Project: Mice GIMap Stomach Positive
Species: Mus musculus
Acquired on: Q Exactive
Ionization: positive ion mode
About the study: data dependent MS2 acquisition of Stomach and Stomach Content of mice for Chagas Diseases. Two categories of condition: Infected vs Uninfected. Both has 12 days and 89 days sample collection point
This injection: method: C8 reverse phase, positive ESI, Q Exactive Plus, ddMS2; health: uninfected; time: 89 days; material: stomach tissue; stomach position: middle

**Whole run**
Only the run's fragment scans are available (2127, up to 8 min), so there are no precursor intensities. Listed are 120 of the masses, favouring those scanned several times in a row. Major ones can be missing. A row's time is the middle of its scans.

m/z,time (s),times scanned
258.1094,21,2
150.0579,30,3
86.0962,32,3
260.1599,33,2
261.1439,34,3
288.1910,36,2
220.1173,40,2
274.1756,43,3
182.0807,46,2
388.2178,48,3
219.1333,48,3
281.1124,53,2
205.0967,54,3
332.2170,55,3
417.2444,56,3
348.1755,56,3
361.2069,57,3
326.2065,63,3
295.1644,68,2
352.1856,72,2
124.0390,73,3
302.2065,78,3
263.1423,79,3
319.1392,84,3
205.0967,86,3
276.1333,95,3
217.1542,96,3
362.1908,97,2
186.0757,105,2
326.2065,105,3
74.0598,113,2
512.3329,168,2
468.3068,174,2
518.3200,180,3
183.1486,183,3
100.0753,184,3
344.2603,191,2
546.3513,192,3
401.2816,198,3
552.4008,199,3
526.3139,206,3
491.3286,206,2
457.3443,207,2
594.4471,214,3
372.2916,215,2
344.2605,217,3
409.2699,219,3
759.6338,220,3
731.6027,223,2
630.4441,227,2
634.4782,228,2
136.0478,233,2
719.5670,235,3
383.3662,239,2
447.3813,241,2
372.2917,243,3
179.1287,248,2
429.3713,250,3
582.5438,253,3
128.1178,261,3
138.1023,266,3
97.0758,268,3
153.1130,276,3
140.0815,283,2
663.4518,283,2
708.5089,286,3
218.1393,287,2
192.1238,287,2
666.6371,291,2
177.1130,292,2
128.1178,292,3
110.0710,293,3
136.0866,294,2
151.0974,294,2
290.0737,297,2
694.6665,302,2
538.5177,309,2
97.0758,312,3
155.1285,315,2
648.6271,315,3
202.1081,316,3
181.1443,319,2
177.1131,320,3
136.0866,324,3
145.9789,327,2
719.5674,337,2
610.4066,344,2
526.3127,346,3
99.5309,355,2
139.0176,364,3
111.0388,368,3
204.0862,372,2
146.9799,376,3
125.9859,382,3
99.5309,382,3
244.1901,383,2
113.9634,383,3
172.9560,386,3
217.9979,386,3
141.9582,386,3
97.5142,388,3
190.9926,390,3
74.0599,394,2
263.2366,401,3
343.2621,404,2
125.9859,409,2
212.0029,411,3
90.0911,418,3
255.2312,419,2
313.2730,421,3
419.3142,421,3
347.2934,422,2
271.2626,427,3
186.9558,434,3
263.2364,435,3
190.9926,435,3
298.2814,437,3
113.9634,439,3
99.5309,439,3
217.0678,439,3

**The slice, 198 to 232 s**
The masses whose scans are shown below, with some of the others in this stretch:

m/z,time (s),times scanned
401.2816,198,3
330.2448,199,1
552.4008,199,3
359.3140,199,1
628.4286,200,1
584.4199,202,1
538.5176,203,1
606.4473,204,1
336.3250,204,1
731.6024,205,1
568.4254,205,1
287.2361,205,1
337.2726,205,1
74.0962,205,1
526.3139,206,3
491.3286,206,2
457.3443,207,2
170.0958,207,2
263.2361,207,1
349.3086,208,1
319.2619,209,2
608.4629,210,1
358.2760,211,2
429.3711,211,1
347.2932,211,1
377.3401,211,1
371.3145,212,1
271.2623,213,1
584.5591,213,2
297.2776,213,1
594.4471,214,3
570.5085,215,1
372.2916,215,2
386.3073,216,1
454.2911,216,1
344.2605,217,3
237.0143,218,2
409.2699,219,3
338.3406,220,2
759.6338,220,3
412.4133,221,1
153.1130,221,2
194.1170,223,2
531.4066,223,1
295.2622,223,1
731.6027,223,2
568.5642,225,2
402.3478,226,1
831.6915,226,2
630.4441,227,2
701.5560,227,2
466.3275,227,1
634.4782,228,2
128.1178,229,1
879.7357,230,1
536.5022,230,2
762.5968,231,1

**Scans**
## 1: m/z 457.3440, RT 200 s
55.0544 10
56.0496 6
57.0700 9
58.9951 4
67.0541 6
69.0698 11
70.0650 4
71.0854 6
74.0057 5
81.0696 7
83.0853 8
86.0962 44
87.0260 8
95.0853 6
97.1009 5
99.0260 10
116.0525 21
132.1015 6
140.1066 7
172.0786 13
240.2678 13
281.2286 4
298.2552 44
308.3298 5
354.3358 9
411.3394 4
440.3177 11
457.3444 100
Likely formula C25H48N2O3S ([M+H]+, ion C25H49N2O3S+). Confidence 0.91. Class: Carboxylic acids and derivatives.

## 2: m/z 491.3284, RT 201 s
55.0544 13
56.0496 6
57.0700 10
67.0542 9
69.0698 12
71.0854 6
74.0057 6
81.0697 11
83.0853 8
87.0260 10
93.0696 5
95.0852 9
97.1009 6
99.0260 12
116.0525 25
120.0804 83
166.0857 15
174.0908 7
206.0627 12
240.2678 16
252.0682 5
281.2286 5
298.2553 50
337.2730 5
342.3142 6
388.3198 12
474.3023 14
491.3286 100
Likely formula C28H46N2O3S ([M+H]+, ion C28H47N2O3S+). Confidence 0.92. Class: Carboxylic acids and derivatives.
Chance of each structure for C28H46N2O3S [M+H]+: CCCCCCCCCCCCCCCC1NC(C(=O)NC(Cc2ccccc2)C(=O)O)CS1 (in silico), p=0.17 | other, p=0.83

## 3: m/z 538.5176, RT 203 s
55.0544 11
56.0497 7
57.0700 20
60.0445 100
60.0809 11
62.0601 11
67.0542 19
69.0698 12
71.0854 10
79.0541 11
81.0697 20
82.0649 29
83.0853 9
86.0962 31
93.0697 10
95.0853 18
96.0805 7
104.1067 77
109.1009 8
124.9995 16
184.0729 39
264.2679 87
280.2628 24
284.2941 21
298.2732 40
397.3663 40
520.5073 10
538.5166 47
Level 3: Cer 18:1;O2/16:0 | C34H67NO3 | [M+H]+.

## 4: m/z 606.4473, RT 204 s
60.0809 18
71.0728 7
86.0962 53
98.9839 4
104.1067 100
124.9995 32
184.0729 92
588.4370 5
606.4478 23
Level 3: LPC 24:1 | C32H64NO7P | [M+H]+.

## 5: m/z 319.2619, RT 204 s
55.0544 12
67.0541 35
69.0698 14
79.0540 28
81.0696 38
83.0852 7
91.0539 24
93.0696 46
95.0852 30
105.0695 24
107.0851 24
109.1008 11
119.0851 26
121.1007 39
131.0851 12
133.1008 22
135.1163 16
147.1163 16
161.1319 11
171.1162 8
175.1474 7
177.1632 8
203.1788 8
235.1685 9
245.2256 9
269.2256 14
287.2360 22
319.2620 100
The ion is C21H35O2+. Confidence 1.00.

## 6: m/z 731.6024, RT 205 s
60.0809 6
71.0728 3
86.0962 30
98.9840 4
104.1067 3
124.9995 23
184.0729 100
Peaks explained: 184.0729 C5H15NO4P+, 124.9995 C2H6O4P+, 86.0962 C5H12N+. [M+H]+ of SM 36:1;O2, C41H83N2O6P (rule-based lipid annotation). Sum composition; the individual chains are not resolved.

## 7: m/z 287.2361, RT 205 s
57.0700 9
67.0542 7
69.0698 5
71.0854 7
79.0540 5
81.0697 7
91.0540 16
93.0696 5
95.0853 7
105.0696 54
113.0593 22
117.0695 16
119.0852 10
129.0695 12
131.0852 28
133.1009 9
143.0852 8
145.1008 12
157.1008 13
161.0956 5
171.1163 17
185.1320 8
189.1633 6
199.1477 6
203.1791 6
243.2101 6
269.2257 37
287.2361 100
The ion is C20H31O+. Confidence 1.00.

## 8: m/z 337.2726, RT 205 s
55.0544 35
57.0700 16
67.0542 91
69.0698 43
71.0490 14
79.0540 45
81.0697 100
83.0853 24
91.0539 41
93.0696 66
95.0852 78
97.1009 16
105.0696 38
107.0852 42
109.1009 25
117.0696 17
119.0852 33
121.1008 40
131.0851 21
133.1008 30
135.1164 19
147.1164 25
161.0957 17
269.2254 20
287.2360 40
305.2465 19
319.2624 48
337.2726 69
The ion is C21H37O3+. Confidence 1.00.

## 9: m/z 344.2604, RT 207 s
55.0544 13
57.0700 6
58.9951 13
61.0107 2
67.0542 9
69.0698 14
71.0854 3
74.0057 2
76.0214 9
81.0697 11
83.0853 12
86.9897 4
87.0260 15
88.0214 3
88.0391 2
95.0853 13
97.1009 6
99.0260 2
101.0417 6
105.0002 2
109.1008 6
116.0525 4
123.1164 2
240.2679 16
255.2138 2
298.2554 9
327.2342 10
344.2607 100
Fragment formulas: 240.2679 C16H34N+, 87.0260 C4H7S+. Likely formula C19H37NO2S ([M+H]+, ion C19H38NO2S+). Confidence 0.98.
Chance of each structure for C19H37NO2S [M+H]+: CCCCCCCCCCCCCCCC1NC(C(=O)O)CS1 (in silico), p=0.21 | other, p=0.79

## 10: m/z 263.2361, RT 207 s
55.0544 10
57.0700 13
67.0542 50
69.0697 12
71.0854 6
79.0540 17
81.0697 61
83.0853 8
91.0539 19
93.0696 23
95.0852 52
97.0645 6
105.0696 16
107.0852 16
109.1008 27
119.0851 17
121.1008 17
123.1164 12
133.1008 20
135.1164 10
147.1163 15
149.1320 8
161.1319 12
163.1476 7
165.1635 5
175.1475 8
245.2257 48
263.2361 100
The ion is C18H31O+. Confidence 1.00. Class: Fatty Acyls.

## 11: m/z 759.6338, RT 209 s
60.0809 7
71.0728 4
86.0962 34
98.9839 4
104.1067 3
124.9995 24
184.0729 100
Assigned ions: 184.0729 C5H15NO4P+, 86.0962 C5H12N+. Fragments are those of a sphingomyelin. Mass fits SM 38:1;O2, C43H87N2O6P, as [M+H]+. Sum composition; the individual chains are not resolved.

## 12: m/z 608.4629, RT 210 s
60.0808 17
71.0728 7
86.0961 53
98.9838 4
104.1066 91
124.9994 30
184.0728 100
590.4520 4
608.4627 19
lysophosphatidylcholine; LPC 24:0; C32H66NO7P; [M+H]+. The spectrum gives chain length, not branching or attachment site.

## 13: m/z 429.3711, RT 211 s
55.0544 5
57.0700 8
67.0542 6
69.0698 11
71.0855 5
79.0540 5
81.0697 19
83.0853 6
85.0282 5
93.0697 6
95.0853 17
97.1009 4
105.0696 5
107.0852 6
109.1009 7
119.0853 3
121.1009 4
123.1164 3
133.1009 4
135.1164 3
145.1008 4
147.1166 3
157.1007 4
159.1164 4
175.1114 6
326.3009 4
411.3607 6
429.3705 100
Likely formula C29H48O2 ([M+H]+, ion C29H49O2+). Confidence 0.95. Class: Steroids and steroid derivatives.
Chance of each structure for C29H48O2 [M+H]+: CCC(CCC(C)C1CCC2C3C(=O)C=C4CC(O)CCC4(C)C3CCC12C)C(C)C, p=0.46 | Stigmastane-3,6-dione, CCC(CCC(C)C1CCC2C3CC(=O)C4CC(=O)CCC4(C)C3CCC12C)C(C)C, p=0.08 | CCC(CCC(C)C1CCC2C3C(C=O)=C4CC(O)CCC4(C)C3CCC12C)C(C)C, p=0.04 | CCC(CCC(C)C1CCC2C3C(=O)C(=O)C4CCCCC4(C)C3CCC12C)C(C)C, p=0.03 | other, p=0.39

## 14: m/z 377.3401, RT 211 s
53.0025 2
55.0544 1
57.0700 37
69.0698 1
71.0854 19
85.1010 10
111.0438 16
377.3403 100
Assigned ions: 111.0438 C6H7O2+, 85.1010 C6H13+, 71.0854 C5H11+, 57.0700 C4H9+. The ion is C25H45O2+. Confidence 1.00. Class: Phenols.

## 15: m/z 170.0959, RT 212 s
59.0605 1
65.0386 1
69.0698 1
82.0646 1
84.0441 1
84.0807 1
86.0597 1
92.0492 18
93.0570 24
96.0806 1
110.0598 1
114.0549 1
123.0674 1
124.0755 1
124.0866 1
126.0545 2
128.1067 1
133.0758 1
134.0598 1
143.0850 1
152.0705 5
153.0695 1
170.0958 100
The ion is C12H12N+. Confidence 1.00.

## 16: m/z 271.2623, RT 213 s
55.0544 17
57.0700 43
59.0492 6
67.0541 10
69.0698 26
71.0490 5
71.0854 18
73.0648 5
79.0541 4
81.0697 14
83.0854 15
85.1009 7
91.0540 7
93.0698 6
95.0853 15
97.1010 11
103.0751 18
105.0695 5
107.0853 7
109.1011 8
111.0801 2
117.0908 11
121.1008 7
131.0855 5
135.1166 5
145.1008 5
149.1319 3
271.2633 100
Peaks explained: 103.0751 C5H11O2+, 71.0854 C5H11+, 69.0698 C5H9+, 57.0700 C4H9+. Likely formula C17H34O2 ([M+H]+, ion C17H35O2+). Confidence 0.96. Class: Fatty Acyls.
Chance of each structure for C17H34O2 [M+H]+: Methyl hexadecanoate, CCCCCCCCCCCCCCCC(=O)OC, p=0.19 | other, p=0.81

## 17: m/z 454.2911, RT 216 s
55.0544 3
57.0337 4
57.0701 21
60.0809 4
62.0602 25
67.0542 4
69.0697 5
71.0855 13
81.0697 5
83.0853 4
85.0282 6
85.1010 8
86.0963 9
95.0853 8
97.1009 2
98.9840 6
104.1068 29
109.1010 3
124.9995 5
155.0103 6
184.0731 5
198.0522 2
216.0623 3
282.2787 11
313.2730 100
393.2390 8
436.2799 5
lysophosphatidylethanolamine; LPE 16:0; C21H44NO7P; [M+H]+.

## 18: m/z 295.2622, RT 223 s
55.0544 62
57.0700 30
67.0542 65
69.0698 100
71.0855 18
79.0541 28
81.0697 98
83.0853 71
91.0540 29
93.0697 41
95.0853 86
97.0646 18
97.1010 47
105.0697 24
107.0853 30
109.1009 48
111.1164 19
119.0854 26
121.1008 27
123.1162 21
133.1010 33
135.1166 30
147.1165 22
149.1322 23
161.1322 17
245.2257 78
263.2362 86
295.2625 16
Peaks explained: 81.0697 C6H9+, 69.0698 C5H9+. A weak lead: FA 18:1;O methyl ester, C19H36O3, [M+H-H2O]+. Confidence 0.66.

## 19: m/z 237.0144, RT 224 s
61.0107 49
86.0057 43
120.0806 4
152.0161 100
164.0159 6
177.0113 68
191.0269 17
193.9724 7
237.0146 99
Fragment formulas: 177.0113 C8H5N2OS+, 152.0161 C7H6NOS+, 61.0107 C2H5S+. [M+H]+ of C10H8N2OS2; best candidate, uncertain: 2-(4,5-dihydro-1,3-thiazol-2-yl)-1,3-benzothiazol-6-ol, Oc1ccc2nc(C3=NCCS3)sc2c1. Confidence 0.55. Class: Benzothiazoles.
Chance of each structure for C10H8N2OS2 [M+H]+: 2-(4,5-dihydro-1,3-thiazol-2-yl)-1,3-benzothiazol-6-ol, Oc1ccc2nc(C3=NCCS3)sc2c1, p=0.55 | 2-(4,5-dihydro-1,3-thiazol-2-yl)-1,3-benzothiazol-4-ol, Oc1cccc2sc(C3=NCCS3)nc12, p=0.07 | other, p=0.38

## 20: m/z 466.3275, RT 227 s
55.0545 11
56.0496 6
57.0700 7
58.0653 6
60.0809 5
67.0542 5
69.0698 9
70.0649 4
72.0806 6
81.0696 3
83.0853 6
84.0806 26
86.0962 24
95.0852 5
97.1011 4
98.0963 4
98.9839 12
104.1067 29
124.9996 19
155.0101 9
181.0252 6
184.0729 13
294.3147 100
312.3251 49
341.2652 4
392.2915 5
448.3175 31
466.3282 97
Likely formula C23H48NO6P ([M+H]+, ion C23H49NO6P+). Confidence 0.84. Class: Glycerophospholipids.

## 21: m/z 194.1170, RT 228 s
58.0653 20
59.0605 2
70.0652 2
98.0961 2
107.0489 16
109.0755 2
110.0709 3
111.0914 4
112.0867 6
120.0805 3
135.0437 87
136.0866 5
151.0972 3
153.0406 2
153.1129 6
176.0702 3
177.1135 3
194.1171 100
Tentatively (4-carboxyphenyl)methyl-trimethylazanium, C[N+](C)(C)Cc1ccc(C(=O)O)cc1 or a related isomer (C11H16NO2, [M]+). Confidence 0.51.
Chance of each structure for C11H16NO2 [M]+: (4-carboxyphenyl)methyl-trimethylazanium, C[N+](C)(C)Cc1ccc(C(=O)O)cc1, p=0.33 | (3-carboxyphenyl)methyl-trimethylazanium, C[N+](C)(C)Cc1cccc(C(=O)O)c1, p=0.06 | other, p=0.61

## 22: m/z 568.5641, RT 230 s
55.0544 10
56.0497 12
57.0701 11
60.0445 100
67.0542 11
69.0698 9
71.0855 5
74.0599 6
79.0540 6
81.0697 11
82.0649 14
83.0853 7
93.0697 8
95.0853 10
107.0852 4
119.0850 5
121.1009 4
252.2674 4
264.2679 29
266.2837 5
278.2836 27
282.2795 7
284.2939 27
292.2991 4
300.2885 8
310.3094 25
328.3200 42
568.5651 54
Fragments: 328.3200 C20H42NO2+, 310.3094 C20H40NO+, 284.2939 C18H38NO+, 278.2836 C19H36N+, 264.2679 C18H34N+, 60.0445 C2H6NO+. A weak lead: Cer 36:0;O2, C36H73NO3, [M+H]+. Confidence 0.67.

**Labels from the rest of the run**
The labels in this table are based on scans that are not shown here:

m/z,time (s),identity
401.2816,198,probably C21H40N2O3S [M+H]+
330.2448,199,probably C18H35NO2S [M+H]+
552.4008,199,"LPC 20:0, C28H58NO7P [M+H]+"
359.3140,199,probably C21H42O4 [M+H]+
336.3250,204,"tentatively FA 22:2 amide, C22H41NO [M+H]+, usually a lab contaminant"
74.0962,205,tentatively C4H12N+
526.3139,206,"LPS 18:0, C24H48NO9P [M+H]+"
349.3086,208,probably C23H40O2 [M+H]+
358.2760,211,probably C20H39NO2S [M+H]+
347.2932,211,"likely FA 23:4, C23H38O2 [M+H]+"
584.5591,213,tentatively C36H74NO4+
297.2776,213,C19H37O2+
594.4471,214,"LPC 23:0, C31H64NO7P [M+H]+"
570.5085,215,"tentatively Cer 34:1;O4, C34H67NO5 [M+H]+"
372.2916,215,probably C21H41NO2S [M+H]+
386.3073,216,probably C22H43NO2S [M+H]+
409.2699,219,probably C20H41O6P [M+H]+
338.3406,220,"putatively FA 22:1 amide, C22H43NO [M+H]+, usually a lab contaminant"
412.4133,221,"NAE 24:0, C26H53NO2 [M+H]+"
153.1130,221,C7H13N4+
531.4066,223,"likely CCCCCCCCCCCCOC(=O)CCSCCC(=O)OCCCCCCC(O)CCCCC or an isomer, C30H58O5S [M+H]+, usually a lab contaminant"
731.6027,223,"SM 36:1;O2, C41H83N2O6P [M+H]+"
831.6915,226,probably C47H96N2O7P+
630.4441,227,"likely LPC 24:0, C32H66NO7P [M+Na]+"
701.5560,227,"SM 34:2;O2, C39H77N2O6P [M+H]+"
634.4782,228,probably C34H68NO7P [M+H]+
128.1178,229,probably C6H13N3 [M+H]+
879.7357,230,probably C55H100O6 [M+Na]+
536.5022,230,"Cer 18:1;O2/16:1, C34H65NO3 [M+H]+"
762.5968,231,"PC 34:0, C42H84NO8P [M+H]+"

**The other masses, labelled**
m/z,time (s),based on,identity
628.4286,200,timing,probably [M+Na]+ of the molecule that gives 606.4473 (LPC 24:1)
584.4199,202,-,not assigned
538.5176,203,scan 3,"Cer 18:1;O2/16:0, C34H67NO3 [M+H]+"
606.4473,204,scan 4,"LPC 24:1, C32H64NO7P [M+H]+"
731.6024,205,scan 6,"SM 36:1;O2, C41H83N2O6P [M+H]+"
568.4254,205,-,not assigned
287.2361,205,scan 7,C20H31O+
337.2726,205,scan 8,C21H37O3+
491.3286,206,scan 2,probably C28H46N2O3S [M+H]+
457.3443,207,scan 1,probably C25H48N2O3S [M+H]+
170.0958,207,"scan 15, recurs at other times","C12H12N+ (perhaps background, or a peak's tail)"
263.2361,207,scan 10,C18H31O+
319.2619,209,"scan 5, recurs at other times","C21H35O2+ (perhaps background, or a peak's tail)"
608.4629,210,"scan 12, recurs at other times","LPC 24:0, C32H66NO7P [M+H]+ (perhaps background, or a peak's tail)"
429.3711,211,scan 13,probably C29H48O2 [M+H]+
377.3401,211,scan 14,C25H45O2+
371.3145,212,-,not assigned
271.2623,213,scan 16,probably C17H34O2 [M+H]+
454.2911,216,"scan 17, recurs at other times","LPE 16:0, C21H44NO7P [M+H]+ (perhaps background, or a peak's tail)"
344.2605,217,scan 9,probably C19H37NO2S [M+H]+
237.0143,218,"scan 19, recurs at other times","tentatively 2-(4,5-dihydro-1,3-thiazol-2-yl)-1,3-benzothiazol-6-ol, C10H8N2OS2 [M+H]+ (perhaps background, or a peak's tail)"
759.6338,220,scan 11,"SM 38:1;O2, C43H87N2O6P [M+H]+"
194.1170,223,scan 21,"tentatively (4-carboxyphenyl)methyl-trimethylazanium or an isomer, C11H16NO2 [M]+, usually a lab contaminant"
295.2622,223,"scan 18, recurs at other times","tentatively FA 18:1;O methyl ester, C19H36O3 [M+H-H2O]+ (perhaps background, or a peak's tail)"
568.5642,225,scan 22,"tentatively Cer 36:0;O2, C36H73NO3 [M+H]+"
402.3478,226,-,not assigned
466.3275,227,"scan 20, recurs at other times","probably C23H48NO6P [M+H]+ (perhaps background, or a peak's tail)"

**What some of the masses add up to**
- At 204 s, 2 masses probably come from one molecule, LPC 24:1 (C32H64NO7P): 606.4473 [M+H]+ and 628.4286 [M+Na]+.